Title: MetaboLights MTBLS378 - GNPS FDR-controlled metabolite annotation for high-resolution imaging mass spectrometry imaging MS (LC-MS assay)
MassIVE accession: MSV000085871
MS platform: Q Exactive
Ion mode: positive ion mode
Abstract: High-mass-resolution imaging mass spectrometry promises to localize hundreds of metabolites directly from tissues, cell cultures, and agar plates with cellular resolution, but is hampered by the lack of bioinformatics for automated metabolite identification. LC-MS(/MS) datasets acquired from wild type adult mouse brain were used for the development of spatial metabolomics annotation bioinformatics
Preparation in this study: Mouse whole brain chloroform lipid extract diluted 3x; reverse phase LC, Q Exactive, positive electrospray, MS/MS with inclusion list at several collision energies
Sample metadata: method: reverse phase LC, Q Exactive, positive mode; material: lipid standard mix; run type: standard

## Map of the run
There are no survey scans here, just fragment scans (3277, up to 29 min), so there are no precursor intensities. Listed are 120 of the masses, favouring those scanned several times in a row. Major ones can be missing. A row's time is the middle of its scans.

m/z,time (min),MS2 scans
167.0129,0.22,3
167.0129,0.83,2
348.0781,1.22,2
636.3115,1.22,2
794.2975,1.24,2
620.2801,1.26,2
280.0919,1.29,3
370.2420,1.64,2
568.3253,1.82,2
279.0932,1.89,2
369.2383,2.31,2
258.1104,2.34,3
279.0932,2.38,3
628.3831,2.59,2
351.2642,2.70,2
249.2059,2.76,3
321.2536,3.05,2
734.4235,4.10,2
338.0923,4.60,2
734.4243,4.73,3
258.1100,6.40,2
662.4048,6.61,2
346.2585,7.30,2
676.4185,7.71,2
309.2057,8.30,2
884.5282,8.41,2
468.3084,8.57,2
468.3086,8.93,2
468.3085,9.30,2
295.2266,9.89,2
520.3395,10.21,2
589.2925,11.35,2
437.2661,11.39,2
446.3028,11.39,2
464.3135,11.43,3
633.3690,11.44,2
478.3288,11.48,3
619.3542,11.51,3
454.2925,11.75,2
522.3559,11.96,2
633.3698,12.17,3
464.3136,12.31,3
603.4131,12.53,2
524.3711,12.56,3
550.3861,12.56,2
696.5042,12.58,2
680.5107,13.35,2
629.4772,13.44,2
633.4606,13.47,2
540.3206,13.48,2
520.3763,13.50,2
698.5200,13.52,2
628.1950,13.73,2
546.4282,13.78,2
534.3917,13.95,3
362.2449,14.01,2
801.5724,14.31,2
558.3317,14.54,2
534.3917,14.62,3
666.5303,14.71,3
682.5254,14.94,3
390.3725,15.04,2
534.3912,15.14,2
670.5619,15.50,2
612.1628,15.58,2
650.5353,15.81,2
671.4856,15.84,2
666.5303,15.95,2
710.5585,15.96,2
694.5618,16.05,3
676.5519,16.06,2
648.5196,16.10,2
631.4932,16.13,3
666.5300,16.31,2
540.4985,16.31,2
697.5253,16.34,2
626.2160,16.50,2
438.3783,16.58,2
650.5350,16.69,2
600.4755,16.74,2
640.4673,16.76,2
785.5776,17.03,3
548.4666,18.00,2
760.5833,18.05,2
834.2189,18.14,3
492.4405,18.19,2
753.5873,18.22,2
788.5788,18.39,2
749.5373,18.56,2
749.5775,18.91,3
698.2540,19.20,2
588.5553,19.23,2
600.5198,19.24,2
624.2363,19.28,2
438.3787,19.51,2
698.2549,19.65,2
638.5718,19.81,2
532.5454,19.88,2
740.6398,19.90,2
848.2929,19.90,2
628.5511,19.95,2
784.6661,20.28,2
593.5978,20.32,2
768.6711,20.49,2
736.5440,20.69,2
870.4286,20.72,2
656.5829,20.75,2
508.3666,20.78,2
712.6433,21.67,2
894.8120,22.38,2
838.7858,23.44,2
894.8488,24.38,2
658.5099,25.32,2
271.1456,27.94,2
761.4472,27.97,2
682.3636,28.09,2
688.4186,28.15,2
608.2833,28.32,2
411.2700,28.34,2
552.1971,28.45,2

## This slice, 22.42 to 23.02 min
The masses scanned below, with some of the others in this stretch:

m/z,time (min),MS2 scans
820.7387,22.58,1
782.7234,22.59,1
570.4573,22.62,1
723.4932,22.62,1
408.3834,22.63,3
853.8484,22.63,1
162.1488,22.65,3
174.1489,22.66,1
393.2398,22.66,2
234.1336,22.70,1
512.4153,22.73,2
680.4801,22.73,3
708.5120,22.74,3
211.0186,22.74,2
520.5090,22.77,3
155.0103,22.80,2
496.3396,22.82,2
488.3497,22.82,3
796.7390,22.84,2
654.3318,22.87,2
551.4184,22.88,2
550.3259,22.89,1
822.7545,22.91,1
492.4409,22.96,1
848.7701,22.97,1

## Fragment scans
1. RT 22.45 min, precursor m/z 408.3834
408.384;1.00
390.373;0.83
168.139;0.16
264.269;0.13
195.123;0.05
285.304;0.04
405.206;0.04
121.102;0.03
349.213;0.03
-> Ion formula C26H50NO2+; adduct and structure open.
Annotated peaks: m/z 408.384 precursor; m/z 390.373 C26H48NO+ loss of H2O; m/z 264.269 C18H34N+ loss of C8H16O2; m/z 168.139 C10H18NO+; m/z 121.102 C9H13+

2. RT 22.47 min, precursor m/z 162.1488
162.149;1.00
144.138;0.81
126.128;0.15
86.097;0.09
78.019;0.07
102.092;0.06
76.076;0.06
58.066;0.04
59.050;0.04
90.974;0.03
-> Ion formula C8H20NO2+; adduct and structure open.
Annotated peaks: m/z 162.149 precursor; m/z 144.138 C8H18NO+ loss of H2O; m/z 126.128 C8H16N+ loss of 2 H2O; m/z 102.092 C5H12NO+ loss of C3H8O; m/z 86.097 C5H12N+ loss of C3H8O2; m/z 76.076 C3H10NO+ loss of C5H10O; m/z 59.050 C3H7O+ loss of C5H13NO; m/z 58.066 C3H8N+ loss of C5H12O2

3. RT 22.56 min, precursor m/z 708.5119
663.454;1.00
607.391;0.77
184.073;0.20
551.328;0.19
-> Mass differences fit C2H7N to 663.454. Tentative formulas, best first: C44H71NO4P+ 0.15.

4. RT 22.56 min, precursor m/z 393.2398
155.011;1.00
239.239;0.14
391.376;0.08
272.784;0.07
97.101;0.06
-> Ion C19H38O6P+, likely [M+H]+ of C19H37O6P; structure open. Likely class: Glycerophospholipids.
Annotated peaks: m/z 155.011 C3H8O5P+; m/z 97.101 C7H13+
Candidates for C19H37O6P [M+H]+, with the chance of each: CPA(16:0/0:0), CCCCCCCCCCCCCCCC(=O)OCC1COP(=O)(O)O1 (47%); something else (53%)

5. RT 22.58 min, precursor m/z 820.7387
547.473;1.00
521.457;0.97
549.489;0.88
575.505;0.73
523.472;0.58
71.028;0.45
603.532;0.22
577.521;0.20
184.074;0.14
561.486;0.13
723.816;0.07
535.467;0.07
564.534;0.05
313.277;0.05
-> Lipid: TG 48:2 (C51H94O6, [M+NH4]+).
Annotated peaks: m/z 577.521 C37H69O4+; m/z 575.505 C37H67O4+; m/z 564.534 C36H70NO3+; m/z 549.489 C35H65O4+; m/z 547.473 C35H63O4+; m/z 523.472 C33H63O4+; m/z 521.457 C33H61O4+

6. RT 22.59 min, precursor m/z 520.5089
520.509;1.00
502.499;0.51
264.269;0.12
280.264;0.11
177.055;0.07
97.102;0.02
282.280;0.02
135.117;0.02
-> Ion formula C34H66NO2+; adduct and structure open.
Annotated peaks: m/z 520.509 precursor; m/z 502.499 C34H64NO+ loss of H2O; m/z 280.264 C18H34NO+; m/z 264.269 C18H34N+

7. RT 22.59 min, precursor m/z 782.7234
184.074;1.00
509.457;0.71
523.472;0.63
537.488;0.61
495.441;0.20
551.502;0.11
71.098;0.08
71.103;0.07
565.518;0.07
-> Lipid: TG 45:0 (C48H92O6, [M+NH4]+).
Annotated peaks: m/z 565.518 C36H69O4+; m/z 537.488 C34H65O4+; m/z 523.472 C33H63O4+; m/z 509.457 C32H61O4+; m/z 495.441 C31H59O4+

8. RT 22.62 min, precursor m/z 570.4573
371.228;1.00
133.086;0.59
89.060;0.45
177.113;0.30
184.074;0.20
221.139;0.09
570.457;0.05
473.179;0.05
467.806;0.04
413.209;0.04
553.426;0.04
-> Ion C29H64NO9+, likely [M+NH4]+ of C29H60O9; structure open.
Annotated peaks: m/z 570.457 precursor; m/z 371.228 C16H35O9+ loss of C13H29N; m/z 221.139 C10H21O5+; m/z 177.113 C8H17O4+; m/z 133.086 C6H13O3+; m/z 89.060 C4H9O2+
Candidates for C29H60O9 [M+NH4]+, with the chance of each: CCCCCCCCCCCC(C)OCCOCCOCCOCCOCCOCCOCCOCCO (23%); CCCCCCCCCCCCCOCCOCCOCCOCCOCCOCCOCCOCCO (6%); CCCCCCC(CCCCCC)OCCOCCOCCOCCOCCOCCOCCOCCO (in silico) (3%); something else (68%)

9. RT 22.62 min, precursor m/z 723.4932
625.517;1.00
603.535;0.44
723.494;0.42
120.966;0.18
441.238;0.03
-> Ion C39H73NaO8P+, likely [M+Na]+ of C39H73O8P; structure open. Likely class: Glycerophospholipids.
Annotated peaks: m/z 723.494 precursor; m/z 625.517 C39H70NaO4+ loss of H3PO4; m/z 603.535 C37H72NaO4+ loss of C2HO4P

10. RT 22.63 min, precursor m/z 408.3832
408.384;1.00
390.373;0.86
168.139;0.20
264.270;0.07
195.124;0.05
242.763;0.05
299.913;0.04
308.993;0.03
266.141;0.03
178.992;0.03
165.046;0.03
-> Ion formula C26H50NO2+; adduct and structure open.
Annotated peaks: m/z 408.384 precursor; m/z 390.373 C26H48NO+ loss of H2O; m/z 168.139 C10H18NO+

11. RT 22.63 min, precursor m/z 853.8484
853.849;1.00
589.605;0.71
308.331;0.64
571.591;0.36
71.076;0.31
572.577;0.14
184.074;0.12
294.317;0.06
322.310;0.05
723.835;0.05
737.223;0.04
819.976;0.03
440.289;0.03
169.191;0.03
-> Ion C57H109N2O2+, likely [M+H]+ of C57H108N2O2; structure open.
Annotated peaks: m/z 853.849 precursor; m/z 589.605 C39H77N2O+; m/z 572.577 C39H74NO+; m/z 308.331 C21H42N+; m/z 294.317 C20H40N+
Candidates for C57H108N2O2 [M+H]+, with the chance of each: CCCCCCCCC=CCCCCCCCCN(CCCNC(=O)CCCCCCCC=CCCCCCCCC)C(=O)CCCCCCCC=CCCCCCCCC (38%); CCCCCCCCC=CCCCCCCCCN(CC(C)NC(=O)CCCCCCCC=CCCCCCCCC)C(=O)CCCCCCCC=CCCCCCCCC (4%); something else (58%)

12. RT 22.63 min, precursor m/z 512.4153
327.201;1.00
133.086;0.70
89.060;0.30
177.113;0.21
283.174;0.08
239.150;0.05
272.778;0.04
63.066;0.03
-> Ion C26H58NO8+, likely [M+NH4]+ of C26H54O8; structure open.
Annotated peaks: m/z 327.201 C14H31O8+ loss of C12H27N; m/z 239.150 C10H23O6+; m/z 177.113 C8H17O4+; m/z 133.086 C6H13O3+; m/z 89.060 C4H9O2+
Candidates for C26H54O8 [M+NH4]+, with the chance of each: Dodecylheptaglycol, CCCCCCCCCCCCOCCOCCOCCOCCOCCOCCOCCO (18%); CCCCCCCCCCC(C)OCCOCCOCCOCCOCCOCCOCCO (in silico) (7%); CCCCCCCC(CCCC)OCCOCCOCCOCCOCCOCCOCCO (6%); something else (69%)

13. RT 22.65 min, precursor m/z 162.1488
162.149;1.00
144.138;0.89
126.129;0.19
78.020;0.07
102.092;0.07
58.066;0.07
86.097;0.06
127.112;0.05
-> Ion formula C8H20NO2+; adduct and structure open.
Annotated peaks: m/z 162.149 precursor; m/z 144.138 C8H18NO+ loss of H2O; m/z 127.112 C8H15O+ loss of H2O + NH3; m/z 126.129 C8H16N+ loss of 2 H2O; m/z 102.092 C5H12NO+ loss of C3H8O; m/z 86.097 C5H12N+ loss of C3H8O2; m/z 58.066 C3H8N+ loss of C5H12O2

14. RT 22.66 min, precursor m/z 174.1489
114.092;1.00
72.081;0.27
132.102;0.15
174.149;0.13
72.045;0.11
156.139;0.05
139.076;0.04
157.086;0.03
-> Ion C9H20NO2+, likely [M+H]+ of C9H19NO2; structure open.
Annotated peaks: m/z 174.149 precursor; m/z 156.139 C9H18NO+ loss of H2O; m/z 132.102 C6H14NO2+ loss of C3H6; m/z 114.092 C6H12NO+ loss of C3H8O; m/z 72.081 C4H10N+ loss of C5H10O2; m/z 72.045 C3H6NO+ loss of C6H14O
Candidates for C9H19NO2 [M+H]+, with the chance of each: CC(=O)CC(C)NC(C)(C)CO (in silico) (14%); something else (86%)

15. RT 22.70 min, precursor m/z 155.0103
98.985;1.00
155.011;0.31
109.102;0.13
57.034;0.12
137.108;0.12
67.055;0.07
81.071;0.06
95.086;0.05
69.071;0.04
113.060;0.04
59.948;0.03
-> Ion formula C3H8O5P+; adduct and structure open.
Annotated peaks: m/z 155.011 precursor; m/z 98.985 H4O4P+ loss of C3H4O; m/z 57.034 C3H5O+ loss of H3PO4

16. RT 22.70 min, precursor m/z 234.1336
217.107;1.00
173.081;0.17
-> Ion formula C10H20NO5+; adduct and structure open.
Annotated peaks: m/z 217.107 C10H17O5+ loss of NH3; m/z 173.081 C8H13O4+ loss of C2H7NO

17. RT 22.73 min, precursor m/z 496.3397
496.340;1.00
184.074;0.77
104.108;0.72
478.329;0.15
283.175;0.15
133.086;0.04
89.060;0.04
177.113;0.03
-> Fragments are those of a lysophosphatidylcholine. Mass fits LPC 16:0, C24H50NO7P, as [M+H]+.
Annotated peaks: m/z 496.340 precursor; m/z 478.329 C24H49NO6P+ loss of H2O; m/z 104.108 C5H14NO+

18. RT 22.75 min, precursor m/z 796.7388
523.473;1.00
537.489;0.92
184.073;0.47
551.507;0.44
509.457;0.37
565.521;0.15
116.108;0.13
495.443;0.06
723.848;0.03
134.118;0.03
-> Formula only (level 4): ion C49H98NO6+; adduct uncertain.
Annotated peaks: m/z 565.521 C36H69O4+; m/z 551.507 C35H67O4+; m/z 537.489 C34H65O4+; m/z 523.473 C33H63O4+; m/z 509.457 C32H61O4+; m/z 495.443 C31H59O4+; m/z 116.108 C6H14NO+

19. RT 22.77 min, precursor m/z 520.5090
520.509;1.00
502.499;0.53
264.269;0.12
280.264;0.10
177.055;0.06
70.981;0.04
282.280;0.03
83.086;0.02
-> Ion formula C34H66NO2+; adduct and structure open.
Annotated peaks: m/z 520.509 precursor; m/z 502.499 C34H64NO+ loss of H2O; m/z 282.280 C18H36NO+; m/z 280.264 C18H34NO+; m/z 264.269 C18H34N+

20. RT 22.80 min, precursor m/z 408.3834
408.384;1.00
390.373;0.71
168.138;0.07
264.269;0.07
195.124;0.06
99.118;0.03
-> Ion formula C26H50NO2+; adduct and structure open.
Annotated peaks: m/z 408.384 precursor; m/z 390.373 C26H48NO+ loss of H2O; m/z 264.269 C18H34N+ loss of C8H16O2; m/z 168.138 C10H18NO+

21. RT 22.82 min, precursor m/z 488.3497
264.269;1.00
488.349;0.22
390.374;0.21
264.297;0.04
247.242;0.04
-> Probably CerP 26:1;O2, C26H52NO6P, as [M+H-H2O]+.
Annotated peaks: m/z 488.349 precursor; m/z 390.374 C26H48NO+ loss of H3PO4; m/z 264.269 C18H34N+

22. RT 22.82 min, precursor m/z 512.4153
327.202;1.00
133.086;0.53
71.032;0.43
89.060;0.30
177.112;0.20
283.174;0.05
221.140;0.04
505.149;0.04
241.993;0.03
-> Ion C26H58NO8+, likely [M+NH4]+ of C26H54O8; structure open. Likely class: Organooxygen compounds.
Annotated peaks: m/z 327.202 C14H31O8+ loss of C12H27N; m/z 177.112 C8H17O4+; m/z 133.086 C6H13O3+; m/z 89.060 C4H9O2+
Candidates for C26H54O8 [M+NH4]+, with the chance of each: Dodecylheptaglycol, CCCCCCCCCCCCOCCOCCOCCOCCOCCOCCOCCO (18%); CCCCCCCCCCC(C)OCCOCCOCCOCCOCCOCCOCCO (in silico) (7%); CCCCCCCC(CCCC)OCCOCCOCCOCCOCCOCCOCCO (6%); something else (69%)

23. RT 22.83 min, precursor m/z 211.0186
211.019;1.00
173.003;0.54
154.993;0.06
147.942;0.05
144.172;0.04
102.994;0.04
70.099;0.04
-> Formula C5H5ClF2N4O ([M+H]+), rings plus double bonds: 4. No structure assigned.

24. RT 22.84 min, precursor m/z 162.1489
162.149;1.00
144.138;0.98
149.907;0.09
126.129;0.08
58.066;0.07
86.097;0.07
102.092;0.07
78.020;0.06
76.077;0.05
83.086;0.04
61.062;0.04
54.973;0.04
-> Ion formula C8H20NO2+; adduct and structure open.
Annotated peaks: m/z 162.149 precursor; m/z 144.138 C8H18NO+ loss of H2O; m/z 126.129 C8H16N+ loss of 2 H2O; m/z 102.092 C5H12NO+ loss of C3H8O; m/z 86.097 C5H12N+ loss of C3H8O2; m/z 83.086 C6H11+; m/z 76.077 C3H10NO+ loss of C5H10O; m/z 58.066 C3H8N+ loss of C5H12O2

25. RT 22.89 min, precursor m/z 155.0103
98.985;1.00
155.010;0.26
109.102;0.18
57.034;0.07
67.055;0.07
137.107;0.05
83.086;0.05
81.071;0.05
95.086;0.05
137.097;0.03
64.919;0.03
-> Ion formula C3H8O5P+; adduct and structure open. May be an in-source fragment.
Annotated peaks: m/z 155.010 precursor; m/z 98.985 H4O4P+ loss of C3H4O; m/z 57.034 C3H5O+ loss of H3PO4

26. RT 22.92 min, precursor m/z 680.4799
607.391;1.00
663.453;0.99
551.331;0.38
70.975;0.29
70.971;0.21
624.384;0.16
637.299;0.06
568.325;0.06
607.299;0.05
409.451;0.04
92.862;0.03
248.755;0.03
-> Tentative composition C42H67NO4P+. This scan alone may not settle the call.

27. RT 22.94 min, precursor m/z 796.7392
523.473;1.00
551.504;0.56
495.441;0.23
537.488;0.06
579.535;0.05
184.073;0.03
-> [M+NH4]+ of TG 46:0, C49H94O6 (rule-based lipid annotation).
Annotated peaks: m/z 579.535 C37H71O4+; m/z 551.504 C35H67O4+; m/z 537.488 C34H65O4+; m/z 523.473 C33H63O4+; m/z 495.441 C31H59O4+

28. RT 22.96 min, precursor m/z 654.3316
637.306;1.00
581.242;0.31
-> [M+NH4]+ of C33H50O8P2; best candidate, uncertain: CC(C)(C)c1ccc(OP2(=O)OCC3(CO2)COP(=O)(Oc2ccc(C(C)(C)C)cc2C(C)(C)C)OC3)c(C(C)(C)C)c1. This scan alone may not settle the call.
Annotated peaks: m/z 637.306 C33H51O8P2+ loss of NH3; m/z 581.242 C29H43O8P2+ loss of C4H11N
Candidates for C33H50O8P2 [M+NH4]+, with the chance of each: CC(C)(C)c1ccc(OP2(=O)OCC3(CO2)COP(=O)(Oc2ccc(C(C)(C)C)cc2C(C)(C)C)OC3)c(C(C)(C)C)c1 (56%); something else (44%)

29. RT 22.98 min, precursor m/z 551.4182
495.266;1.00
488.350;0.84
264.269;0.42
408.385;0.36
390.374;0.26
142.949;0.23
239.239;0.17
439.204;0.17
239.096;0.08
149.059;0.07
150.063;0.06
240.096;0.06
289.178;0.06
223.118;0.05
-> Tentative composition C28H60N2O6P+.
Annotated peaks: m/z 488.350 C26H51NO5P+; m/z 408.385 C26H50NO2+; m/z 390.374 C26H48NO+; m/z 264.269 C18H34N+; m/z 149.059 C9H9O2+

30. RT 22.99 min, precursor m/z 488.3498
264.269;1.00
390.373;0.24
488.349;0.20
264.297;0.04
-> Probably CerP 26:1;O2, C26H52NO6P, as [M+H-H2O]+.
Annotated peaks: m/z 488.349 precursor; m/z 390.373 C26H48NO+ loss of H3PO4; m/z 264.269 C18H34N+

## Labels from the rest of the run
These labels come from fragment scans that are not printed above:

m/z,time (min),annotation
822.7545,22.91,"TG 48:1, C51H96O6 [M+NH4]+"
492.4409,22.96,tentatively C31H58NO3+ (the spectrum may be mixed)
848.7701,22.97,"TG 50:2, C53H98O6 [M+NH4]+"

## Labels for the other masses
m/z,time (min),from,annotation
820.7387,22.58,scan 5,"TG 48:2, C51H94O6 [M+NH4]+"
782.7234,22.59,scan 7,"TG 45:0, C48H92O6 [M+NH4]+"
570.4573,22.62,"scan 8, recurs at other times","probably C29H60O9 [M+NH4]+ (perhaps background, or a peak's tail)"
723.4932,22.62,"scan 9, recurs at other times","probably C39H73O8P [M+Na]+ (perhaps background, or a peak's tail)"
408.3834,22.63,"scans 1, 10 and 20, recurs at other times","C26H50NO2+ (perhaps background, or a peak's tail)"
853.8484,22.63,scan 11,probably C57H108N2O2 [M+H]+
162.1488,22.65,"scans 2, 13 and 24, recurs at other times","C8H20NO2+ (perhaps background, or a peak's tail)"
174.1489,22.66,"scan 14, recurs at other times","probably C9H19NO2 [M+H]+ (perhaps background, or a peak's tail)"
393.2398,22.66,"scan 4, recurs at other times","probably C19H37O6P [M+H]+ (perhaps background, or a peak's tail)"
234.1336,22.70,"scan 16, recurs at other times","C10H20NO5+ (perhaps background, or a peak's tail)"
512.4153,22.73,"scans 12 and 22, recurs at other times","probably C26H54O8 [M+NH4]+ (perhaps background, or a peak's tail)"
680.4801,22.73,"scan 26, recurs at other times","tentatively C42H67NO4P+ (perhaps background, or a peak's tail)"
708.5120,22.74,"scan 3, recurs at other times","unassigned (perhaps background, or a peak's tail)"
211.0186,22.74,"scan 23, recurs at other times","probably C5H5ClF2N4O [M+H]+ (perhaps background, or a peak's tail)"
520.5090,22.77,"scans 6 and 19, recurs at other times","C34H66NO2+ (perhaps background, or a peak's tail)"
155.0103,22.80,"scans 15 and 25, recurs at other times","C3H8O5P+ (perhaps background, or a peak's tail)"
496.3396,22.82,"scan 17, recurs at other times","LPC 16:0, C24H50NO7P [M+H]+ (perhaps background, or a peak's tail)"
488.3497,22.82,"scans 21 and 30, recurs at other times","likely CerP 26:1;O2, C26H52NO6P [M+H-H2O]+, often an added standard (perhaps background, or a peak's tail)"
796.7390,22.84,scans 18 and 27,"TG 46:0, C49H94O6 [M+NH4]+"
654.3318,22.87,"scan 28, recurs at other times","tentatively CC(C)(C)c1ccc(OP2(=O)OCC3(CO2)COP(=O)(Oc2ccc(C(C)(C)C)cc2C(C)(C)C)OC3)c(C(C)(C)C)c1, C33H50O8P2 [M+NH4]+, usually a lab contaminant (perhaps background, or a peak's tail)"
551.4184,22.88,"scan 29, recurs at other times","tentatively C28H60N2O6P+ (perhaps background, or a peak's tail)"
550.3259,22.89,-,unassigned